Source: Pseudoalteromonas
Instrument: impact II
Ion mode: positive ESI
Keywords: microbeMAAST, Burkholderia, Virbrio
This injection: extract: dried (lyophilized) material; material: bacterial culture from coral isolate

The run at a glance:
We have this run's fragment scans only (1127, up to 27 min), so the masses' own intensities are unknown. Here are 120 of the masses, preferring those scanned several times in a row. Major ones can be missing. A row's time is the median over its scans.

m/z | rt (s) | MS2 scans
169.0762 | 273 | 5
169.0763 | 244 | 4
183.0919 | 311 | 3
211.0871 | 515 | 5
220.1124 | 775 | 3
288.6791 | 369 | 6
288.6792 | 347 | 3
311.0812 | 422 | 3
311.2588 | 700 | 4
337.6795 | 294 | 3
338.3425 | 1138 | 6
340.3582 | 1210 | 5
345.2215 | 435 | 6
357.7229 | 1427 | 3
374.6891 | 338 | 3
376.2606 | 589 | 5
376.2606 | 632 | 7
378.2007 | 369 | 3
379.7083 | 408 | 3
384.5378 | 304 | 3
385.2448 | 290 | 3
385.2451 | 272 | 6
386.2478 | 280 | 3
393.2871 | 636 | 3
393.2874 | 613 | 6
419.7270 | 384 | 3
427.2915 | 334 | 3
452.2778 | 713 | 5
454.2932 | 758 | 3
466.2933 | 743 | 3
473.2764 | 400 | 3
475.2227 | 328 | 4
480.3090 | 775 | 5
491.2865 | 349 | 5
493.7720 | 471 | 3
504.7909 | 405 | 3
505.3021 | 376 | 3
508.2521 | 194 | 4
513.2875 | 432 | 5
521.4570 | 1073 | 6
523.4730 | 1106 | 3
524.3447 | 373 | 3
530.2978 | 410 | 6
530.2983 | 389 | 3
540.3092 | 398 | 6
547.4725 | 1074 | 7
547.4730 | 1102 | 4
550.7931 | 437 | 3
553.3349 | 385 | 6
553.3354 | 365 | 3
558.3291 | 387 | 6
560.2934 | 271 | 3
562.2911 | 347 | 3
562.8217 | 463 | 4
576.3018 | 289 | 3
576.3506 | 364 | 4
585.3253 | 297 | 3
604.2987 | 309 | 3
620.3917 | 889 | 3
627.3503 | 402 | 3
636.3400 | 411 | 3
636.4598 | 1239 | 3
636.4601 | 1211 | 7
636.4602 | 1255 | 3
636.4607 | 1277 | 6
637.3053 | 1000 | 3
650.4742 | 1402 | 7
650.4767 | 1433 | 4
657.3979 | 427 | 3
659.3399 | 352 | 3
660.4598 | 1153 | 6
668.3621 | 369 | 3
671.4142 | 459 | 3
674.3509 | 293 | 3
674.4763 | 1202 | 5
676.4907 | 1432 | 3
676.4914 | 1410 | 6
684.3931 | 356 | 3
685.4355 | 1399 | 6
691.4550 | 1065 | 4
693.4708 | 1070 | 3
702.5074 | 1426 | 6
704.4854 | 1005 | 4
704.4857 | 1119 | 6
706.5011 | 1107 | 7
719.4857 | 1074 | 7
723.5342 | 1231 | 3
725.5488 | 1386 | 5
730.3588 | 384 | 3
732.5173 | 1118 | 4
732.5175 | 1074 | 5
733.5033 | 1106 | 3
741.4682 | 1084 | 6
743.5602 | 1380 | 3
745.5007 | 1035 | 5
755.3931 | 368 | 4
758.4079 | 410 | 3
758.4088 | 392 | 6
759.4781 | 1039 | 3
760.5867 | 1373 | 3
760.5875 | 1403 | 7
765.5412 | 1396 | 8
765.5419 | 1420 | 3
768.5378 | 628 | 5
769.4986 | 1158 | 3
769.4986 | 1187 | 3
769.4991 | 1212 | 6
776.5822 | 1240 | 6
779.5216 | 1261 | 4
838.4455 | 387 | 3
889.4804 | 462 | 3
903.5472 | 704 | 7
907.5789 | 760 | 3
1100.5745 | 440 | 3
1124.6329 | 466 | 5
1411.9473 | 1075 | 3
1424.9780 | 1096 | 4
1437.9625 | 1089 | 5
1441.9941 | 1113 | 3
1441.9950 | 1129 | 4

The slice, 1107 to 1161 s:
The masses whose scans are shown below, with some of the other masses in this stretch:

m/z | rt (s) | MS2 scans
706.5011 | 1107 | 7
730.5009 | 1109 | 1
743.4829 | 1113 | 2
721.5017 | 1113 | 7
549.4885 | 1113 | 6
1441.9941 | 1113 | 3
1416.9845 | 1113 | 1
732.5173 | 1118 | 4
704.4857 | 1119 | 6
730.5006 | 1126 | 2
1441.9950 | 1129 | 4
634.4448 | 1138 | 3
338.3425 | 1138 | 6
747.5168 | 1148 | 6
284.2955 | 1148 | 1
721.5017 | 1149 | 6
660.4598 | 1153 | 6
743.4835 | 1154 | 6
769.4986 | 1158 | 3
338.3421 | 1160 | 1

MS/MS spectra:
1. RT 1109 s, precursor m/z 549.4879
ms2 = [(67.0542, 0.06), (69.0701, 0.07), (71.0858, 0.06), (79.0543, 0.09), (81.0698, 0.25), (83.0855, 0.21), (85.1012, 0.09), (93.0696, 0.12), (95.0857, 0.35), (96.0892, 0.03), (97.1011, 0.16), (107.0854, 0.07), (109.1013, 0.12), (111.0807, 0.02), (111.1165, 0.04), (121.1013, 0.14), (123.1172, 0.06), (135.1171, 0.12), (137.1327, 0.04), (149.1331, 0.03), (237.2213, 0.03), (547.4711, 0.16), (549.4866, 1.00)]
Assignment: Ion formula C35H65O4+; adduct and structure open.
Peak assignments:
67.0542 = C5H7+
69.0701 = C5H9+
71.0858 = C5H11+
79.0543 = C6H7+
81.0698 = C6H9+
83.0855 = C6H11+
85.1012 = C6H13+
93.0696 = C7H9+
95.0857 = C7H11+
97.1011 = C7H13+
107.0854 = C8H11+
109.1013 = C8H13+
111.0807 = C7H11O+
111.1165 = C8H15+
121.1013 = C9H13+
123.1172 = C9H15+
135.1171 = C10H15+
137.1327 = C10H17+
149.1331 = C11H17+
237.2213 = C16H29O+
549.4866 = precursor

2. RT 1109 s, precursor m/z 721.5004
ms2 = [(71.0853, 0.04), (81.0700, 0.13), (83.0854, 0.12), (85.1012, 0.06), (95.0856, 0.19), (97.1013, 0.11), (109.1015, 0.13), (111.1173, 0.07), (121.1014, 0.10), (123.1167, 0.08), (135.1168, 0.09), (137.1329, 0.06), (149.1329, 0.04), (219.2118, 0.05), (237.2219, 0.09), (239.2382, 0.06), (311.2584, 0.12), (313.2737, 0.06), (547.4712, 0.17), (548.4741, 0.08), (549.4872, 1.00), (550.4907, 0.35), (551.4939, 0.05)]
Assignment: Ion C38H74O10P+, likely [M+H]+ of C38H73O10P; structure open.
Peak assignments:
71.0853 = C5H11+
81.0700 = C6H9+
83.0854 = C6H11+
85.1012 = C6H13+
95.0856 = C7H11+
97.1013 = C7H13+
109.1015 = C8H13+
111.1173 = C8H15+
121.1014 = C9H13+
123.1167 = C9H15+
135.1168 = C10H15+
137.1329 = C10H17+
149.1329 = C11H17+
219.2118 = C16H27+
237.2219 = C16H29O+
311.2584 = C19H35O3+
313.2737 = C19H37O3+
547.4712 = C35H63O4+
549.4872 = C35H65O4+

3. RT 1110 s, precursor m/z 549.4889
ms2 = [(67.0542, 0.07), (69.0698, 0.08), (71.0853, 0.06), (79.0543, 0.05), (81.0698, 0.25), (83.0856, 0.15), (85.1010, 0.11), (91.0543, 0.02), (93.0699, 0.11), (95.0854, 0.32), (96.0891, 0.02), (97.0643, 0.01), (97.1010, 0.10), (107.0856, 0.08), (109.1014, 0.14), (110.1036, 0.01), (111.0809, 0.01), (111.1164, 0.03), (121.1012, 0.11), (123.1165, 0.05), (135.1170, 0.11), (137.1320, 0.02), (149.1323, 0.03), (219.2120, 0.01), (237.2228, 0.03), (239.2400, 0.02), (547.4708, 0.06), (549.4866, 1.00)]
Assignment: Ion formula C35H65O4+; adduct and structure open.
Peak assignments:
67.0542 = C5H7+
69.0698 = C5H9+
71.0853 = C5H11+
79.0543 = C6H7+
81.0698 = C6H9+
83.0856 = C6H11+
85.1010 = C6H13+
91.0543 = C7H7+
93.0699 = C7H9+
95.0854 = C7H11+
97.0643 = C6H9O+
97.1010 = C7H13+
107.0856 = C8H11+
109.1014 = C8H13+
111.0809 = C7H11O+
111.1164 = C8H15+
121.1012 = C9H13+
123.1165 = C9H15+
135.1170 = C10H15+
137.1320 = C10H17+
149.1323 = C11H17+
549.4866 = precursor

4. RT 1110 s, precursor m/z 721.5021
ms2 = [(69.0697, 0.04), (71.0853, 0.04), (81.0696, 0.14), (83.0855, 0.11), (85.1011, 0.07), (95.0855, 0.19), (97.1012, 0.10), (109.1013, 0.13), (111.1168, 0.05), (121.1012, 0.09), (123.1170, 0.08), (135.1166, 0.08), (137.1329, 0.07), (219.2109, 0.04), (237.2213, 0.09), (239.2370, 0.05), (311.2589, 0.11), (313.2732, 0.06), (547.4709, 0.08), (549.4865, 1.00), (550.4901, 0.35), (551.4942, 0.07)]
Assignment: Ion C38H74O10P+, likely [M+H]+ of C38H73O10P; structure open. Class: Glycerophospholipids.
Peak assignments:
69.0697 = C5H9+
71.0853 = C5H11+
81.0696 = C6H9+
83.0855 = C6H11+
85.1011 = C6H13+
95.0855 = C7H11+
97.1012 = C7H13+
109.1013 = C8H13+
111.1168 = C8H15+
121.1012 = C9H13+
123.1170 = C9H15+
135.1166 = C10H15+
137.1329 = C10H17+
219.2109 = C16H27+
237.2213 = C16H29O+
239.2370 = C16H31O+
311.2589 = C19H35O3+
313.2732 = C19H37O3+
547.4709 = C35H63O4+
549.4865 = C35H65O4+

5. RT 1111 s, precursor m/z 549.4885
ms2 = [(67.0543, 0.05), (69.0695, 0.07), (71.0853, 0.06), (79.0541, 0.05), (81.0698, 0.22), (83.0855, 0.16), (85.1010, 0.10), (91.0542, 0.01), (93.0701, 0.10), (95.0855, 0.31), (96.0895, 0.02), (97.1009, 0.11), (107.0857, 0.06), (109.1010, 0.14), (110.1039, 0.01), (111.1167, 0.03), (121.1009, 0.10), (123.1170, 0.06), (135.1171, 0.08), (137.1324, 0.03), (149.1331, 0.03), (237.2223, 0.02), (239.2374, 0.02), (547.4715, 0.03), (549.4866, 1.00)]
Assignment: Ion formula C35H65O4+; adduct and structure open.
Peak assignments:
67.0543 = C5H7+
69.0695 = C5H9+
71.0853 = C5H11+
79.0541 = C6H7+
81.0698 = C6H9+
83.0855 = C6H11+
85.1010 = C6H13+
91.0542 = C7H7+
93.0701 = C7H9+
95.0855 = C7H11+
97.1009 = C7H13+
107.0857 = C8H11+
109.1010 = C8H13+
111.1167 = C8H15+
121.1009 = C9H13+
123.1170 = C9H15+
135.1171 = C10H15+
137.1324 = C10H17+
149.1331 = C11H17+
237.2223 = C16H29O+
239.2374 = C16H31O+
549.4866 = precursor

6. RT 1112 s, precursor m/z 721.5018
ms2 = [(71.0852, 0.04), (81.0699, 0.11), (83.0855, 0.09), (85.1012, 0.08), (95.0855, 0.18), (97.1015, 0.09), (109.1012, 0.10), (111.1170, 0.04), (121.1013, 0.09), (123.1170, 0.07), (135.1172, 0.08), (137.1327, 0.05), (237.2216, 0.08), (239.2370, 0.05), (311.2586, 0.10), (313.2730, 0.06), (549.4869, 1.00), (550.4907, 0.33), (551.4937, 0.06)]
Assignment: Ion C38H74O10P+, likely [M+H]+ of C38H73O10P; structure open.
Peak assignments:
71.0852 = C5H11+
81.0699 = C6H9+
83.0855 = C6H11+
85.1012 = C6H13+
95.0855 = C7H11+
97.1015 = C7H13+
109.1012 = C8H13+
111.1170 = C8H15+
121.1013 = C9H13+
123.1170 = C9H15+
135.1172 = C10H15+
137.1327 = C10H17+
237.2216 = C16H29O+
239.2370 = C16H31O+
311.2586 = C19H35O3+
313.2730 = C19H37O3+
549.4869 = C35H65O4+

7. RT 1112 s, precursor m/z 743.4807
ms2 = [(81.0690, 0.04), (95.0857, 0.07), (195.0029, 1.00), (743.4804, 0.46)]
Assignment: Tentative composition C38H73NaO10P+.
Peak assignments:
81.0690 = C6H9+
95.0857 = C7H11+
195.0029 = C3H9NaO6P+
743.4804 = precursor

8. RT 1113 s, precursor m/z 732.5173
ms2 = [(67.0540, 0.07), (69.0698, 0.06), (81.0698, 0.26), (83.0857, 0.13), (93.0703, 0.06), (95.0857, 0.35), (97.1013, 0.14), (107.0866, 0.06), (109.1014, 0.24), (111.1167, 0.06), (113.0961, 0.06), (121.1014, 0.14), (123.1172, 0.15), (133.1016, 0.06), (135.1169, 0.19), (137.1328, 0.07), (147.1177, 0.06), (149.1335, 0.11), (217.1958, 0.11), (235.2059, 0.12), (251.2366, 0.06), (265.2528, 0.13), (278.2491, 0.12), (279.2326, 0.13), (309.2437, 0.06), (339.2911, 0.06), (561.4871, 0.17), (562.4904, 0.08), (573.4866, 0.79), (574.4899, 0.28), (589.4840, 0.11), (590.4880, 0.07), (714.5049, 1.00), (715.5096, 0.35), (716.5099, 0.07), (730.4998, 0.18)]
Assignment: Neutral losses: H2O to 714.5049. By mass alone: 137.1328 C10H17+, 135.1169 C10H15+, 133.1016 C10H13+, 123.1172 C9H15+, 121.1014 C9H13+, 113.0961 C7H13O+, 111.1167 C8H15+, 109.1014 C8H13+, 97.1013 C7H13+, 95.0857 C7H11+, 93.0703 C7H9+, 83.0857 C6H11+, 81.0698 C6H9+, 69.0698 C5H9+, 67.0540 C5H7+.

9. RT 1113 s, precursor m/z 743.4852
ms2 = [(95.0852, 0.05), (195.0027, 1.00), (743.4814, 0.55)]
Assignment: Ion C38H73NaO10P+, likely [M+Na]+ of C38H73O10P; structure open. Class: Glycerophospholipids.
Peak assignments:
95.0852 = C7H11+
195.0027 = C3H9NaO6P+
743.4814 = precursor

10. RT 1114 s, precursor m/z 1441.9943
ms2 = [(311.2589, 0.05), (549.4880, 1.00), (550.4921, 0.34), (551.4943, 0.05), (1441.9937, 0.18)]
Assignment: Tentative composition C76H147O20P2+. Another ion of the same compound would help confirm this. Some main peaks are unassigned, so the spectrum may be mixed.

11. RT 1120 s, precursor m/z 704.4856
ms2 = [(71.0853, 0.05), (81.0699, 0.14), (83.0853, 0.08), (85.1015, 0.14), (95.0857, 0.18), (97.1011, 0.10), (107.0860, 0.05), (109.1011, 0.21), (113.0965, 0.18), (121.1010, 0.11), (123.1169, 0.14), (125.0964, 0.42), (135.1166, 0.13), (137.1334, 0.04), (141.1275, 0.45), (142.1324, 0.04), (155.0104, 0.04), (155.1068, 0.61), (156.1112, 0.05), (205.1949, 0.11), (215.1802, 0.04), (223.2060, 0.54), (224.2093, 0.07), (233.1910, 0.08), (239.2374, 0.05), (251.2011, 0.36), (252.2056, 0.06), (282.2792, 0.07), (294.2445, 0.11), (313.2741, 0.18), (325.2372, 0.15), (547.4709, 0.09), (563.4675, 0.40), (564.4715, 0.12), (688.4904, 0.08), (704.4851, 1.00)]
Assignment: Probably PE 32:2;O, C37H70NO9P, as [M+H]+.
Peak assignments:
71.0853 = C5H11+
81.0699 = C6H9+
83.0853 = C6H11+
85.1015 = C6H13+
95.0857 = C7H11+
97.1011 = C7H13+
107.0860 = C8H11+
109.1011 = C8H13+
113.0965 = C7H13O+
121.1010 = C9H13+
123.1169 = C9H15+
125.0964 = C8H13O+
135.1166 = C10H15+
137.1334 = C10H17+
141.1275 = C9H17O+
155.0104 = C3H8O5P+
155.1068 = C9H15O2+
205.1949 = C15H25+
215.1802 = C16H23+
223.2060 = C15H27O+
233.1910 = C16H25O+
239.2374 = C16H31O+
251.2011 = C16H27O2+
282.2792 = C18H36NO+
313.2741 = C19H37O3+
325.2372 = C19H33O4+
547.4709 = C35H63O4+
563.4675 = C35H63O5+
704.4851 = precursor

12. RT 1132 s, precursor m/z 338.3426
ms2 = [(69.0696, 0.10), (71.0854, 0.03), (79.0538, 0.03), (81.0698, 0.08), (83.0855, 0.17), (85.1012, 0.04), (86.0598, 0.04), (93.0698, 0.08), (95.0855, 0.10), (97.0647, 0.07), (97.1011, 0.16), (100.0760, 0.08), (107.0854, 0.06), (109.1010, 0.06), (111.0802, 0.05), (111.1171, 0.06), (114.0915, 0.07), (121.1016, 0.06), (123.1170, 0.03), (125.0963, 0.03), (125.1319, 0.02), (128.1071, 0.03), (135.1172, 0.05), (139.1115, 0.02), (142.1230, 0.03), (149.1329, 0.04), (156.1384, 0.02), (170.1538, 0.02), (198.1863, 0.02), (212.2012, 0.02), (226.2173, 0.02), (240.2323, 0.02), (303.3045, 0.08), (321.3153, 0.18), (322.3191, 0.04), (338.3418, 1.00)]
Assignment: Ion C22H44NO+, likely [M+H]+ of C22H43NO; structure open.
Peak assignments:
69.0696 = C5H9+
71.0854 = C5H11+
79.0538 = C6H7+
81.0698 = C6H9+
83.0855 = C6H11+
85.1012 = C6H13+
86.0598 = C4H8NO+
93.0698 = C7H9+
95.0855 = C7H11+
97.0647 = C6H9O+
97.1011 = C7H13+
100.0760 = C5H10NO+
107.0854 = C8H11+
109.1010 = C8H13+
111.0802 = C7H11O+
111.1171 = C8H15+
114.0915 = C6H12NO+
121.1016 = C9H13+
123.1170 = C9H15+
125.0963 = C8H13O+
125.1319 = C9H17+
128.1071 = C7H14NO+
135.1172 = C10H15+
139.1115 = C9H15O+
142.1230 = C8H16NO+
149.1329 = C11H17+
156.1384 = C9H18NO+
170.1538 = C10H20NO+
212.2012 = C13H26NO+
226.2173 = C14H28NO+
240.2323 = C15H30NO+ (C7H14 lost)
303.3045 = C22H39+ (H2O + NH3 lost)
321.3153 = C22H41O+ (NH3 lost)
338.3418 = precursor

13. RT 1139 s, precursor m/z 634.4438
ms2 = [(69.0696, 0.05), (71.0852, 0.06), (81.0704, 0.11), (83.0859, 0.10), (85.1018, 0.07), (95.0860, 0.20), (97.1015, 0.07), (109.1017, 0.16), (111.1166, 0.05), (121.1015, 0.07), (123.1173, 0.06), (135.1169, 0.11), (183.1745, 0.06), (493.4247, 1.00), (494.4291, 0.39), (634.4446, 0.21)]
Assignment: phosphatidylethanolamine; PE 28:1; C33H64NO8P; [M+H]+.
Peak assignments:
69.0696 = C5H9+
71.0852 = C5H11+
81.0704 = C6H9+
83.0859 = C6H11+
85.1018 = C6H13+
95.0860 = C7H11+
97.1015 = C7H13+
109.1017 = C8H13+
111.1166 = C8H15+
121.1015 = C9H13+
123.1173 = C9H15+
135.1169 = C10H15+
183.1745 = C12H23O+
493.4247 = C31H57O4+
634.4446 = precursor

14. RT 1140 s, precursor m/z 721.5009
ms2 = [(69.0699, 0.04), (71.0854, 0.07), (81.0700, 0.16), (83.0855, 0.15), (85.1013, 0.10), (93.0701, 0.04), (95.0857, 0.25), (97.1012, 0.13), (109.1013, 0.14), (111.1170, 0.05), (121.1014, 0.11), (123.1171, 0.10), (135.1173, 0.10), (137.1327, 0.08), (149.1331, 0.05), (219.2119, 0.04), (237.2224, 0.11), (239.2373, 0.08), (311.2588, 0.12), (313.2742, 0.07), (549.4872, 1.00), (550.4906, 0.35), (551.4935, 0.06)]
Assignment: Ion C38H74O10P+, likely [M+H]+ of C38H73O10P; structure open. Class: Glycerophospholipids.
Peak assignments:
69.0699 = C5H9+
71.0854 = C5H11+
81.0700 = C6H9+
83.0855 = C6H11+
85.1013 = C6H13+
93.0701 = C7H9+
95.0857 = C7H11+
97.1012 = C7H13+
109.1013 = C8H13+
111.1170 = C8H15+
121.1014 = C9H13+
123.1171 = C9H15+
135.1173 = C10H15+
137.1327 = C10H17+
149.1331 = C11H17+
237.2224 = C16H29O+
239.2373 = C16H31O+
311.2588 = C19H35O3+
313.2742 = C19H37O3+
549.4872 = C35H65O4+

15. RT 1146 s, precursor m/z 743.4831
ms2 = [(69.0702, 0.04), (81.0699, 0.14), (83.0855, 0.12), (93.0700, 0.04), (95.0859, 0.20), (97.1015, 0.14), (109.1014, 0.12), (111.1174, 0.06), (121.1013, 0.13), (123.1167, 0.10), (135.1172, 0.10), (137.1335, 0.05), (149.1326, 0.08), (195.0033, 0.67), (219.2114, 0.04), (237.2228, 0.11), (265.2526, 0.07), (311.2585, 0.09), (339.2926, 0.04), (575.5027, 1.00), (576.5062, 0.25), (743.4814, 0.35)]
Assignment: Ion C38H73NaO10P+, likely [M+Na]+ of C38H73O10P; structure open.
Peak assignments:
69.0702 = C5H9+
81.0699 = C6H9+
83.0855 = C6H11+
93.0700 = C7H9+
95.0859 = C7H11+
97.1015 = C7H13+
109.1014 = C8H13+
111.1174 = C8H15+
121.1013 = C9H13+
123.1167 = C9H15+
135.1172 = C10H15+
137.1335 = C10H17+
149.1326 = C11H17+
195.0033 = C3H9NaO6P+
219.2114 = C16H27+
265.2526 = C18H33O+
311.2585 = C19H35O3+
743.4814 = precursor

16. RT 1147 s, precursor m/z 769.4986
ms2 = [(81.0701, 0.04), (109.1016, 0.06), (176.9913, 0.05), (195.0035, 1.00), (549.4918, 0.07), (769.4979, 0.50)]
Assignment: Tentative composition C40H75NaO10P+.
Peak assignments:
81.0701 = C6H9+
109.1016 = C8H13+
195.0035 = C3H9NaO6P+
769.4979 = precursor

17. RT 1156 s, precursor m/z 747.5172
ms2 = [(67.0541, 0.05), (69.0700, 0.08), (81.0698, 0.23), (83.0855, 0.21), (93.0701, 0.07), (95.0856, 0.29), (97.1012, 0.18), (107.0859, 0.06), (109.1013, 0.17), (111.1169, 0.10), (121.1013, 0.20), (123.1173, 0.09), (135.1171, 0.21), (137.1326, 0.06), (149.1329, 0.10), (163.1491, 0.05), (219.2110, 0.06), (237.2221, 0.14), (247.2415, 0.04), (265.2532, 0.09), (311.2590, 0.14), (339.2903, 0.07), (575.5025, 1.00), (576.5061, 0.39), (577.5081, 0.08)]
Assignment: Tentative composition C40H76O10P+.
Peak assignments:
67.0541 = C5H7+
69.0700 = C5H9+
81.0698 = C6H9+
83.0855 = C6H11+
93.0701 = C7H9+
95.0856 = C7H11+
97.1012 = C7H13+
107.0859 = C8H11+
109.1013 = C8H13+
111.1169 = C8H15+
121.1013 = C9H13+
123.1173 = C9H15+
135.1171 = C10H15+
137.1326 = C10H17+
149.1329 = C11H17+
163.1491 = C12H19+
219.2110 = C16H27+
237.2221 = C16H29O+
247.2415 = C18H31+
265.2532 = C18H33O+
311.2590 = C19H35O3+
339.2903 = C21H39O3+
575.5025 = C37H67O4+

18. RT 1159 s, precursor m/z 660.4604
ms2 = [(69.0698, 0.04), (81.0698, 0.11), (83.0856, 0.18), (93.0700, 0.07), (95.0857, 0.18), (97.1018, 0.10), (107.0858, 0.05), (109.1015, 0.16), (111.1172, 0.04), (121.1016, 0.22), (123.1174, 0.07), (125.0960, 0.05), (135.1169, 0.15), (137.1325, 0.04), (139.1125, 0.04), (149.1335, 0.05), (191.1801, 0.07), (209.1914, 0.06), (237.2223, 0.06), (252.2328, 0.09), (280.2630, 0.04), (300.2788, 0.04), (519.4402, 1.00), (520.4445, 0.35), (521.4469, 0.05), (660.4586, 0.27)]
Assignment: PE 30:2, C35H66NO8P, [M+H]+; phosphatidylethanolamine by its class-specific fragments. Only the total of carbons and double bonds is known.
Peak assignments:
69.0698 = C5H9+
81.0698 = C6H9+
83.0856 = C6H11+
93.0700 = C7H9+
95.0857 = C7H11+
97.1018 = C7H13+
107.0858 = C8H11+
109.1015 = C8H13+
111.1172 = C8H15+
121.1016 = C9H13+
123.1174 = C9H15+
125.0960 = C8H13O+
135.1169 = C10H15+
137.1325 = C10H17+
139.1125 = C9H15O+
149.1335 = C11H17+
191.1801 = C14H23+
237.2223 = C16H29O+
252.2328 = C16H30NO+
280.2630 = C18H34NO+
519.4402 = C33H59O4+
660.4586 = precursor

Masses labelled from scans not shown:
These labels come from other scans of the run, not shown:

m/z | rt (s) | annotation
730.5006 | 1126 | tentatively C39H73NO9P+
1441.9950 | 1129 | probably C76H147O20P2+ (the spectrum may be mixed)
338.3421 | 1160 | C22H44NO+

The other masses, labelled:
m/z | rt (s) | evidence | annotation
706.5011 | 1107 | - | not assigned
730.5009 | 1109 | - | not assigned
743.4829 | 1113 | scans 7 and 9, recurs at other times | probably C38H73O10P [M+Na]+ (perhaps background, or a peak's tail)
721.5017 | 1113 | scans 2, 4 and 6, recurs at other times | probably C38H73O10P [M+H]+ (perhaps background, or a peak's tail)
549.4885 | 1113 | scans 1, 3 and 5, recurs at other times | C35H65O4+ (perhaps background, or a peak's tail)
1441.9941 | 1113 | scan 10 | tentatively C76H147O20P2+ (the spectrum may be mixed)
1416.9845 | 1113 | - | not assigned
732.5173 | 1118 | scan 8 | not assigned
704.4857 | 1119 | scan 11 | likely PE 32:2;O, C37H70NO9P [M+H]+
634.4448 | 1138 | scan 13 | PE 28:1, C33H64NO8P [M+H]+
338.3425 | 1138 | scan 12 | probably C22H43NO [M+H]+
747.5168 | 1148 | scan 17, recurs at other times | tentatively C40H76O10P+ (perhaps background, or a peak's tail)
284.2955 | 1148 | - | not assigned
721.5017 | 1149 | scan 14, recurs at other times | probably C38H73O10P [M+H]+ (perhaps background, or a peak's tail)
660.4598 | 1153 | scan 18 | PE 30:2, C35H66NO8P [M+H]+
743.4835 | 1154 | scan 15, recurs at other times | probably C38H73O10P [M+Na]+ (perhaps background, or a peak's tail)
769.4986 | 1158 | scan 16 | tentatively C40H75NaO10P+